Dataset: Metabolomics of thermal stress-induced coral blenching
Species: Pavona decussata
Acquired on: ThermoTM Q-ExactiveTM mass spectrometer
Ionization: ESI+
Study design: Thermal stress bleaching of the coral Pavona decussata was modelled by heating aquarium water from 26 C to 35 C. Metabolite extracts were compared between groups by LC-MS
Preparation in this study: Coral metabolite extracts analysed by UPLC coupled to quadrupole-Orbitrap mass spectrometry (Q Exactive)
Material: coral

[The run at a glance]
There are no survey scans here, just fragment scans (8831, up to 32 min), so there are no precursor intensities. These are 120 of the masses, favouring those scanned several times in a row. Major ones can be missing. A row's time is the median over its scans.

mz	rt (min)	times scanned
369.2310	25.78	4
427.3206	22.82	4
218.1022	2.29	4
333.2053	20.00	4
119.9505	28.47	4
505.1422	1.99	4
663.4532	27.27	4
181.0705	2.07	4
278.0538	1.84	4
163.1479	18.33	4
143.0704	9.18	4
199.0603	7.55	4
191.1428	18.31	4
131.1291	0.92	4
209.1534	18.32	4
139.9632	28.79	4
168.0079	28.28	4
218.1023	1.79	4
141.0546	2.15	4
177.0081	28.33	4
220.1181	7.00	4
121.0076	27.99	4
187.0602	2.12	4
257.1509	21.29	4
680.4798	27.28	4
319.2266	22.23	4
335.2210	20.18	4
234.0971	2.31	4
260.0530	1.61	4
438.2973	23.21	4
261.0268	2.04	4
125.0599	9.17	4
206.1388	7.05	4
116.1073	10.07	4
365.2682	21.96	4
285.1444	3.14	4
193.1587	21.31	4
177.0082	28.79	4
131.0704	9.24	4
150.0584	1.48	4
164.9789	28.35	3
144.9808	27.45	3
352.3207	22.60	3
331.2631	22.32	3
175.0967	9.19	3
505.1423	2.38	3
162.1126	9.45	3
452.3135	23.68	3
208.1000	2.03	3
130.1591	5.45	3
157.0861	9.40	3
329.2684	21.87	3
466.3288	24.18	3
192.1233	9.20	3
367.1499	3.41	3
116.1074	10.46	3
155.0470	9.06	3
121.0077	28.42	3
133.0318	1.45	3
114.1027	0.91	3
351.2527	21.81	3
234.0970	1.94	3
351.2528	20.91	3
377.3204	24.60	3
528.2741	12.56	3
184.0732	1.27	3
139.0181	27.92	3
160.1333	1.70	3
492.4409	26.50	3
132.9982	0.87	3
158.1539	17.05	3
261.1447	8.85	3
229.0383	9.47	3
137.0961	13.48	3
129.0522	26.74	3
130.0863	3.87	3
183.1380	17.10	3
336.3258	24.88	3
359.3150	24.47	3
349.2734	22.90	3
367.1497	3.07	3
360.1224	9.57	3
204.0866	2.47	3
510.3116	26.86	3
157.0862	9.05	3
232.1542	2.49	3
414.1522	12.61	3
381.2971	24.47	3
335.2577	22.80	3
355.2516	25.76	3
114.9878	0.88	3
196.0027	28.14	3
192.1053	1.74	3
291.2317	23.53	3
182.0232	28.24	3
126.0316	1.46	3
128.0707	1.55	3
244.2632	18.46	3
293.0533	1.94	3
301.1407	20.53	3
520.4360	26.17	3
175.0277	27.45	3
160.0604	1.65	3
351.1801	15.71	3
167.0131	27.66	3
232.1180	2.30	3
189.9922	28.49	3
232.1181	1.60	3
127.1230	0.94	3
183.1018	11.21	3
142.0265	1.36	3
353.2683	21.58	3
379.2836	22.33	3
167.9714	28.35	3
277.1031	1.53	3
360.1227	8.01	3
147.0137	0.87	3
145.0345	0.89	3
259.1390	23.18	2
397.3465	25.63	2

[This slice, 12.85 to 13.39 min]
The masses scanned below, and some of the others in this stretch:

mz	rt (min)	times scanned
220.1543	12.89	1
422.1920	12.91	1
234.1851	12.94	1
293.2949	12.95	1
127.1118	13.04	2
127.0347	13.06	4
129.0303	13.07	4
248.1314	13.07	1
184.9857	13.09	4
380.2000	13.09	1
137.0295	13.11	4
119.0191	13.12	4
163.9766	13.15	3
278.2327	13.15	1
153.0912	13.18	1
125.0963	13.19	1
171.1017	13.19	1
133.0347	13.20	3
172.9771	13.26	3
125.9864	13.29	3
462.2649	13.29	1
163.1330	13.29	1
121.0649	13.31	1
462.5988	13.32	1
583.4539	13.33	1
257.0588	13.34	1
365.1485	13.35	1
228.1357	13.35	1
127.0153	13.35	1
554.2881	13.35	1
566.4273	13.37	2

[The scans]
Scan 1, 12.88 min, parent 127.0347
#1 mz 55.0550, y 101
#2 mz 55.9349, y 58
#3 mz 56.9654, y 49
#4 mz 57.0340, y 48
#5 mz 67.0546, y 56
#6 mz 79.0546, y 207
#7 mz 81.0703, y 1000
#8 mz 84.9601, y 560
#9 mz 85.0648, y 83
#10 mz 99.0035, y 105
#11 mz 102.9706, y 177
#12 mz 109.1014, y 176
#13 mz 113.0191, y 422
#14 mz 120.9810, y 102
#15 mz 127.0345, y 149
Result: Losses from the precursor: C2H4 to 99.0035. Small ions: 67.0546 C5H7+.

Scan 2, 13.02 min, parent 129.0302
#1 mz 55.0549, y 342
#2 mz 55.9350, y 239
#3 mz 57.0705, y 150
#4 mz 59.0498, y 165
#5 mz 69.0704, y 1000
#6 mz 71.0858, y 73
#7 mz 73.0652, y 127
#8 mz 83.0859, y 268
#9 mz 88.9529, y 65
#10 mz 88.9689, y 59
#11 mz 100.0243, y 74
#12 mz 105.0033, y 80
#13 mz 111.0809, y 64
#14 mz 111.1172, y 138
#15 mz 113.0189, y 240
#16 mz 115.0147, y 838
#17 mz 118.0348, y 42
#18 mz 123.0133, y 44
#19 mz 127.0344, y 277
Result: Unknown.

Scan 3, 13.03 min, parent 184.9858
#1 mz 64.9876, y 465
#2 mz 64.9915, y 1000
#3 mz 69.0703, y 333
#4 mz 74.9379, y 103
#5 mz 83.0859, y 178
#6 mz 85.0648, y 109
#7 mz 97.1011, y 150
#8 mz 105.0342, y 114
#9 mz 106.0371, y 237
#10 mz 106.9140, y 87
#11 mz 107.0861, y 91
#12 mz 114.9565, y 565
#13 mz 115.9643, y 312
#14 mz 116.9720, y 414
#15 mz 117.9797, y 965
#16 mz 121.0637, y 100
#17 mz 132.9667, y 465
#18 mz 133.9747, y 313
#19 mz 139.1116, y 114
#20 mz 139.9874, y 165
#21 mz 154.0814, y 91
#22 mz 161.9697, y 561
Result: Reads as inorganic or metal-containing ion.

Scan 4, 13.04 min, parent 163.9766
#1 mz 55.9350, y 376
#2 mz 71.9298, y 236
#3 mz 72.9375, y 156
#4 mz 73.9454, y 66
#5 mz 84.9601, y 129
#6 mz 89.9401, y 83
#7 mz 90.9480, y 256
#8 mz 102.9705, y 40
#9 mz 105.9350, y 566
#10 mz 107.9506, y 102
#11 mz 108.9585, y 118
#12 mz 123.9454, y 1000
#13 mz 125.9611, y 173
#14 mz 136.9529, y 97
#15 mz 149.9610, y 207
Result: Reads as inorganic or metal-containing ion.

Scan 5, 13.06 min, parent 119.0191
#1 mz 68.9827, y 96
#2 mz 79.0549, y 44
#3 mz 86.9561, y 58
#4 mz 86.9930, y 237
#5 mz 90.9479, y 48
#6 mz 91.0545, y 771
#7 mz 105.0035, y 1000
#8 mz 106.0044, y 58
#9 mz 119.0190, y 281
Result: Reads as magnesium adduct ion (MgC2H7O4+).

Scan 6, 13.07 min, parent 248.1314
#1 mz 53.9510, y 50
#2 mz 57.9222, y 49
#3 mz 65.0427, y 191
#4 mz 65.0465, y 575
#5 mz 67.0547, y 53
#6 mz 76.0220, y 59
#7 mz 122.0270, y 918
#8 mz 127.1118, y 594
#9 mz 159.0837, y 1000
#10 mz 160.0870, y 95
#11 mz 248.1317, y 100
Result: Likely formula C11H21NO3S ([M+H]+, ion C11H22NO3S+). Class: Carboxylic acids and derivatives.
Candidates for C11H21NO3S [M+H]+, with the chance of each: CCCCCC(=O)CCSCC(N)C(=O)O (in silico) (10%) | other (90%)
Annotated peaks: m/z 248.1317 precursor | m/z 159.0837 C8H15OS+ | m/z 127.1118 C8H15O+ | m/z 122.0270 C3H8NO2S+ | m/z 76.0220 C2H6NS+ | m/z 67.0547 C5H7+

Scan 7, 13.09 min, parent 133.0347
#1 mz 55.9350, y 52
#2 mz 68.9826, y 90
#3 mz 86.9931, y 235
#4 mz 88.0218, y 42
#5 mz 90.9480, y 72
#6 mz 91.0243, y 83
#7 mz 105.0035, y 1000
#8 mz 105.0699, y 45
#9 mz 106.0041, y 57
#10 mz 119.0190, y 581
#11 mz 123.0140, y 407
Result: Reads as magnesium adduct ion (MgC3H9O4+).

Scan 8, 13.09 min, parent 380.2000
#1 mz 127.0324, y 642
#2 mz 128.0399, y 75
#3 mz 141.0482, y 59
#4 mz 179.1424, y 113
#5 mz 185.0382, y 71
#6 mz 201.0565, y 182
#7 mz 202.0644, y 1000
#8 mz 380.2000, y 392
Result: Candidate ion formulas, none certain: C19H30N3O3S+ 0.61. If right, neutral C19H29N3O3S, [M+H]+. Assuming C19H30N3O3S+: peaks explained: 202.0644 C7H12N3O2S+, 141.0482 C6H9N2S+, 127.0324 C5H7N2S+.

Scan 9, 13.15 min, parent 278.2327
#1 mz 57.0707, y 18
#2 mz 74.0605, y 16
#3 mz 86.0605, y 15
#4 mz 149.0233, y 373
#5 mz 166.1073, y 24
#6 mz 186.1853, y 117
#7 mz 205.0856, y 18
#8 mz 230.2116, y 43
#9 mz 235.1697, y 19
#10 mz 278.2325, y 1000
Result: Ion formula probably C14H32NO4+.

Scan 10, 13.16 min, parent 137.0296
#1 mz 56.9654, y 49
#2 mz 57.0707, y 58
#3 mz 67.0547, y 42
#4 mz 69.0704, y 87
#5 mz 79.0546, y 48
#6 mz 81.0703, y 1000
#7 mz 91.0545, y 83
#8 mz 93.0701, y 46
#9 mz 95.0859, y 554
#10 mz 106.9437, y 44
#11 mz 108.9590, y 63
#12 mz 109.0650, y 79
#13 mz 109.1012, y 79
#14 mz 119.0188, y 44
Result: Small ions: 91.0545 C7H7+.

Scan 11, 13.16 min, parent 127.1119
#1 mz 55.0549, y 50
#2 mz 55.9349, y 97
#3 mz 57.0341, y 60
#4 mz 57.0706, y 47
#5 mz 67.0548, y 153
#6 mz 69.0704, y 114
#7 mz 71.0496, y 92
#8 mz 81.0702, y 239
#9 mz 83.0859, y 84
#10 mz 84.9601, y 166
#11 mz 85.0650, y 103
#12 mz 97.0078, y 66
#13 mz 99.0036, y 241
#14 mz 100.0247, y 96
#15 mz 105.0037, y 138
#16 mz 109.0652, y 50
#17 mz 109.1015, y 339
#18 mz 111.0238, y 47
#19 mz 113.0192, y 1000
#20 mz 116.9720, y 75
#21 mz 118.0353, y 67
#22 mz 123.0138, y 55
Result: Likely formula C8H14O ([M+H]+, ion C8H15O+). Some main peaks are unassigned, so the spectrum may be mixed.

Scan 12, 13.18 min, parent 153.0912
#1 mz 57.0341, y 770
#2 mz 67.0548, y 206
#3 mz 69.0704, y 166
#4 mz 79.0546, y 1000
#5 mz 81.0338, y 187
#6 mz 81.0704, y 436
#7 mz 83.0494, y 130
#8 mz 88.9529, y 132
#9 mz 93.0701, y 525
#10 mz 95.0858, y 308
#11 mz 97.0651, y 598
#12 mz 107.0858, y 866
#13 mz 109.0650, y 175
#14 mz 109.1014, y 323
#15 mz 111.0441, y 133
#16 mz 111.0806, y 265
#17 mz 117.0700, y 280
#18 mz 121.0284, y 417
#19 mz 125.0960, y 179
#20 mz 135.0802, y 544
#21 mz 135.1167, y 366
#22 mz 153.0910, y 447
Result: Likely formula C9H12O2 ([M+H]+, ion C9H13O2+).
Candidates for C9H12O2 [M+H]+, with the chance of each: 2-Propenyl 2,4-hexadienoate, C=CCOC(=O)C=CC=CC (7%) | [(2Z,4Z)-hepta-2,4,6-trienyl] acetate, C=CC=CC=CCOC(C)=O (4%) | other (89%)
Annotated peaks: m/z 153.0910 precursor | m/z 135.0802 C9H11O+ | m/z 125.0960 C8H13O+ | m/z 117.0700 C9H9+ | m/z 111.0806 C7H11O+ | m/z 111.0441 C6H7O2+ | m/z 109.1014 C8H13+ | m/z 109.0650 C7H9O+ | m/z 107.0858 C8H11+ | m/z 97.0651 C6H9O+ | m/z 95.0858 C7H11+ | m/z 93.0701 C7H9+ | m/z 83.0494 C5H7O+ | m/z 81.0704 C6H9+ | m/z 81.0338 C5H5O+ | m/z 79.0546 C6H7+ | m/z 69.0704 C5H9+ | m/z 67.0548 C5H7+ | m/z 57.0341 C3H5O+

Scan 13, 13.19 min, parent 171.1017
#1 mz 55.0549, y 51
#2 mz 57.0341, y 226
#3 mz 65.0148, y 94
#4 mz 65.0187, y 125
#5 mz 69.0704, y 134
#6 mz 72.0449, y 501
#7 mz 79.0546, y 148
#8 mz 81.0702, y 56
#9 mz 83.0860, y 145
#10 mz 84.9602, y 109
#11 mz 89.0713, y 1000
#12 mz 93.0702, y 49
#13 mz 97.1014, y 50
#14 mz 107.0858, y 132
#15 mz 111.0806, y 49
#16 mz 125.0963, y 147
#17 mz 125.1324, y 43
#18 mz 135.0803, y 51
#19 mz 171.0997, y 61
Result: Likely formula C9H14O3 ([M+H]+, ion C9H15O3+).

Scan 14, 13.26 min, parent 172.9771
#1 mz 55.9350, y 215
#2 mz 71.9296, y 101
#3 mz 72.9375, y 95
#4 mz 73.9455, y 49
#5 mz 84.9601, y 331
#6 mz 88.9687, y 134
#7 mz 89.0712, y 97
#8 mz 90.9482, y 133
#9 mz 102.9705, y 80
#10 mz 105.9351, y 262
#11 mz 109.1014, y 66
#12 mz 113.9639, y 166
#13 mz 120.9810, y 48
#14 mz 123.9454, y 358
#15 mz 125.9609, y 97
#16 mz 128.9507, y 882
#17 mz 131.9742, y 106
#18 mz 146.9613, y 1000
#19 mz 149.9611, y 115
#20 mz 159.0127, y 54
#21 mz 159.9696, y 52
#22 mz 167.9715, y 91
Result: Reads as inorganic or metal-containing ion.

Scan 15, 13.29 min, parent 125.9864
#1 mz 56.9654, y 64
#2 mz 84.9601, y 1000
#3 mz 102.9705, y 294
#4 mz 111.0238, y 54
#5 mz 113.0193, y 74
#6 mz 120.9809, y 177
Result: Reads as calcium adduct ion (CaC3H4NO2+).

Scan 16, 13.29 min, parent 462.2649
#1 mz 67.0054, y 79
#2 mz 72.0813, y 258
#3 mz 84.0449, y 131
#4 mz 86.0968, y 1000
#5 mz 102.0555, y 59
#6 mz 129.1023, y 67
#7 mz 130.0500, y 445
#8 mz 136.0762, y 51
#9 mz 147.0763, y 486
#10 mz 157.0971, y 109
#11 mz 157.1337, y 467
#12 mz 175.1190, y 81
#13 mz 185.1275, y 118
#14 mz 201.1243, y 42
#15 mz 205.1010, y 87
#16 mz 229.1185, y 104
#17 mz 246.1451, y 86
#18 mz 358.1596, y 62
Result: Small ions: 157.1337 C8H17N2O+, 157.0971 C7H13N2O2+, 147.0763 C5H11N2O3+, 136.0762 C8H10NO+, 130.0500 C5H8NO3+, 129.1023 C6H13N2O+, 102.0555 C4H8NO2+, 86.0968 C5H12N+, 84.0449 C4H6NO+, 72.0813 C4H10N+. Commonly read as 86.0968 (leucine or isoleucine immonium), though other structures fit.

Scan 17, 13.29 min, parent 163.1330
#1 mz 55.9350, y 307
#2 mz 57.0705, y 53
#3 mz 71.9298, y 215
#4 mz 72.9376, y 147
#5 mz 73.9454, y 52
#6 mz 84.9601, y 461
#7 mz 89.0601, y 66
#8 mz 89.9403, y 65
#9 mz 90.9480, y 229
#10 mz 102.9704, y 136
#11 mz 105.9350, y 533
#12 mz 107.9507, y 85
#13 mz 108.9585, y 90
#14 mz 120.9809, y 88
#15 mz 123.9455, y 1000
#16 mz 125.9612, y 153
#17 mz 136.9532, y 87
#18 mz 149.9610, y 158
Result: Ion formula probably C8H19O3+. Another ion of the same compound would help confirm this. Some main peaks are unassigned, so the spectrum may be mixed.

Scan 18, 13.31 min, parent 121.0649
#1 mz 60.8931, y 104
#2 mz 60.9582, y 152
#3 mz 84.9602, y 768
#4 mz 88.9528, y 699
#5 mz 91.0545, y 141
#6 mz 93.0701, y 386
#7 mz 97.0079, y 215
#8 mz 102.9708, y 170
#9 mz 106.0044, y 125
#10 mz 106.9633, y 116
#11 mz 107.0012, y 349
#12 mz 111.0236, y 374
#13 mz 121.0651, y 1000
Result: Ion formula probably C8H9O+. This spectrum alone may not be enough to confirm it. Some main peaks are unassigned, so the spectrum may be mixed.

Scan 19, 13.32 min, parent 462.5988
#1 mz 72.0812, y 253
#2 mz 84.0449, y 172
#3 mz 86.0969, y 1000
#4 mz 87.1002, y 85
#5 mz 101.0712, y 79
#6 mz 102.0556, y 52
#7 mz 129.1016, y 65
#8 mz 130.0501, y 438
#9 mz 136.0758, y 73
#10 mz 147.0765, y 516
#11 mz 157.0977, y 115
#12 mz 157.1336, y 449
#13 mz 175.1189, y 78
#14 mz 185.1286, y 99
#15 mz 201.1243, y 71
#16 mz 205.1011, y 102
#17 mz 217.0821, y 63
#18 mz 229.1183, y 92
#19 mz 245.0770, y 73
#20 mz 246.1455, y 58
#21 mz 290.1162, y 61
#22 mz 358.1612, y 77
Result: Small ions: 157.1336 C8H17N2O+, 157.0977 C7H13N2O2+, 147.0765 C5H11N2O3+, 136.0758 C8H10NO+, 130.0501 C5H8NO3+, 102.0556 C4H8NO2+, 101.0712 C4H9N2O+, 86.0969 C5H12N+, 84.0449 C4H6NO+, 72.0812 C4H10N+. Commonly read as 86.0969 (leucine or isoleucine immonium), 84.0449 (glutamate or glutamine fragment), though other structures fit.

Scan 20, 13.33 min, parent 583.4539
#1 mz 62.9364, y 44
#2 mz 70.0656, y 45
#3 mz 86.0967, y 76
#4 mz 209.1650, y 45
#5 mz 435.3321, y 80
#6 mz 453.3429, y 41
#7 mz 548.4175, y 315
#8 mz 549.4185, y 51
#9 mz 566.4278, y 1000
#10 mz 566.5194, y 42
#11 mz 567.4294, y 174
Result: Ion formula probably C30H59N6O5+.
Candidates for C30H55N5O5 [M+NH4]+, with the chance of each: CC(C)CC1NC(=O)C(CC(C)C)NC(=O)C(CC(C)C)NC(=O)C(CC(C)C)NC(=O)C(CC(C)C)NC1=O (27%) | other (73%)
Annotated peaks: m/z 566.4278 C30H56N5O5+ | m/z 548.4175 C30H54N5O4+ | m/z 453.3429 C24H45N4O4+ | m/z 435.3321 C24H43N4O3+ | m/z 209.1650 C12H21N2O+ | m/z 86.0967 C5H12N+ | m/z 70.0656 C4H8N+

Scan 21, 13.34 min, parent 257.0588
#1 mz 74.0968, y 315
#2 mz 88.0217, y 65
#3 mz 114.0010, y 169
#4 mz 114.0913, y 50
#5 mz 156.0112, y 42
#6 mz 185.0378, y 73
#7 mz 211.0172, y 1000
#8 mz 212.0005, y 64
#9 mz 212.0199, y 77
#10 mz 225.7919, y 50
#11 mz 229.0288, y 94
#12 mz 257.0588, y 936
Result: C10H13N2O4S+ fits the precursor's mass; [M+H]+ of C10H12N2O4S. Structure not assigned.
Annotated peaks: m/z 257.0588 precursor | m/z 229.0288 C8H9N2O4S+ | m/z 211.0172 C8H7N2O3S+ | m/z 185.0378 C7H9N2O2S+ | m/z 156.0112 C6H6NO2S+ | m/z 114.0010 C4H4NOS+ | m/z 88.0217 C3H6NS+

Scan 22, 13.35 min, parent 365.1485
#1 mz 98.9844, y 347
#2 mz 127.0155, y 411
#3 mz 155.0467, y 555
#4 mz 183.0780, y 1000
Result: Ion formula C12H31O8P2+; adduct and structure open. Class: Organic phosphoric acids and derivatives.
Annotated peaks: m/z 183.0780 C6H16O4P+ | m/z 155.0467 C4H12O4P+ | m/z 127.0155 C2H8O4P+ | m/z 98.9844 H4O4P+

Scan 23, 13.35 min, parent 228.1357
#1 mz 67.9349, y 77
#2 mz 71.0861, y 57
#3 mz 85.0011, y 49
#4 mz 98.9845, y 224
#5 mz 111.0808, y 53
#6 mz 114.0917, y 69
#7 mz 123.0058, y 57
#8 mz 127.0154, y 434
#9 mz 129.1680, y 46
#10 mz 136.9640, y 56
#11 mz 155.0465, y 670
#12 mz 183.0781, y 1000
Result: Likely formula C8H19O4P ([M+NH4]+, ion C8H23NO4P+). Class: Organic phosphoric acids and derivatives.
Candidates for C8H19O4P [M+NH4]+, with the chance of each: butyl diethyl phosphate, CCCCOP(=O)(OCC)OCC (40%) | diethyl 2-methylpropyl phosphate, CCOP(=O)(OCC)OCC(C)C (3%) | other (57%)
Annotated peaks: m/z 183.0781 C6H16O4P+ | m/z 155.0465 C4H12O4P+ | m/z 127.0154 C2H8O4P+ | m/z 111.0808 C7H11O+ | m/z 98.9845 H4O4P+ | m/z 71.0861 C5H11+

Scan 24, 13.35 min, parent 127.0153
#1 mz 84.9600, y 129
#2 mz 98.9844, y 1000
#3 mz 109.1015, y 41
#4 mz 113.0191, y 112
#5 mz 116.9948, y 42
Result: Ion formula C2H8O4P+; adduct and structure open. May be an in-source fragment.
Annotated peaks: m/z 98.9844 H4O4P+

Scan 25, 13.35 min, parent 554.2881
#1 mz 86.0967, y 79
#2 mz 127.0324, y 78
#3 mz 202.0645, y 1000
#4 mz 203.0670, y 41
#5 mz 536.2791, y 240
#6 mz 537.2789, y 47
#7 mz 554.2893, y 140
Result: Candidate ion formulas, none certain: C27H44N3O7S+ 0.18. Losses from the precursor: H2O to 536.2791. Small ions: 86.0967 C5H12N+.

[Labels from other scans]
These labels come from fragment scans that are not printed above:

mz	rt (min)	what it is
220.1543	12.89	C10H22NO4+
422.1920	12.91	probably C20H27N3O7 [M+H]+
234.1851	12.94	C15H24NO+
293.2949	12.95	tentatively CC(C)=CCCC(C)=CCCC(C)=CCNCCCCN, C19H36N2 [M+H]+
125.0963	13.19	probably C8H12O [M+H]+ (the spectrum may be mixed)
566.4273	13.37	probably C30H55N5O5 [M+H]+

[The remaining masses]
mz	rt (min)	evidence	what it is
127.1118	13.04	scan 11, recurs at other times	probably C8H14O [M+H]+ (the spectrum may be mixed) (perhaps background, or a peak's tail)
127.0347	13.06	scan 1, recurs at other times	unassigned (perhaps background, or a peak's tail)
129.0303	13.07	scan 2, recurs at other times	unassigned (perhaps background, or a peak's tail)
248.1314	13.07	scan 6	probably C11H21NO3S [M+H]+
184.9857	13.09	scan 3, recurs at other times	probably an inorganic or metal-containing ion (perhaps background, or a peak's tail)
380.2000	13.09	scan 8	unassigned
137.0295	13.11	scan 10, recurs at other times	unassigned (perhaps background, or a peak's tail)
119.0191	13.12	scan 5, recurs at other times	probably a magnesium adduct ion (perhaps background, or a peak's tail)
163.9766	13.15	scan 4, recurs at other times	probably an inorganic or metal-containing ion (perhaps background, or a peak's tail)
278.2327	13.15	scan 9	tentatively C14H32NO4+
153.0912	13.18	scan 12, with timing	probably [M+H-H2O]+ of the molecule that gives 171.1017 (C9H14O3)
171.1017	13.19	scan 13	probably C9H14O3 [M+H]+
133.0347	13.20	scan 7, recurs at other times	probably a magnesium adduct ion (perhaps background, or a peak's tail)
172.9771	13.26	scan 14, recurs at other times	probably an inorganic or metal-containing ion (perhaps background, or a peak's tail)
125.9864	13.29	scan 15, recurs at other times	probably a calcium adduct ion (perhaps background, or a peak's tail)
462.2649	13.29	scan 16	unassigned
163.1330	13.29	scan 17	tentatively C8H19O3+ (the spectrum may be mixed)
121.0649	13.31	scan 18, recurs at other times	tentatively C8H9O+ (the spectrum may be mixed) (perhaps background, or a peak's tail)
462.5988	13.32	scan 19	unassigned
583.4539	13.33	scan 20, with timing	probably [M+NH4]+ of the molecule that gives 566.4273 (C30H55N5O5)
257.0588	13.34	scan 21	probably C10H12N2O4S [M+H]+
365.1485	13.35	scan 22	C12H31O8P2+
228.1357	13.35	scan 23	probably C8H19O4P [M+NH4]+
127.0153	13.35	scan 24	C2H8O4P+
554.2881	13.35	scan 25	unassigned

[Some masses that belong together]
- At 13.19 min, 2 masses probably come from one molecule, C9H14O3: 171.1017 [M+H]+ and 153.0912 [M+H-H2O]+.
- At 13.37 min, 2 masses probably come from one molecule, C30H55N5O5: 566.4273 [M+H]+ and 583.4539 [M+NH4]+.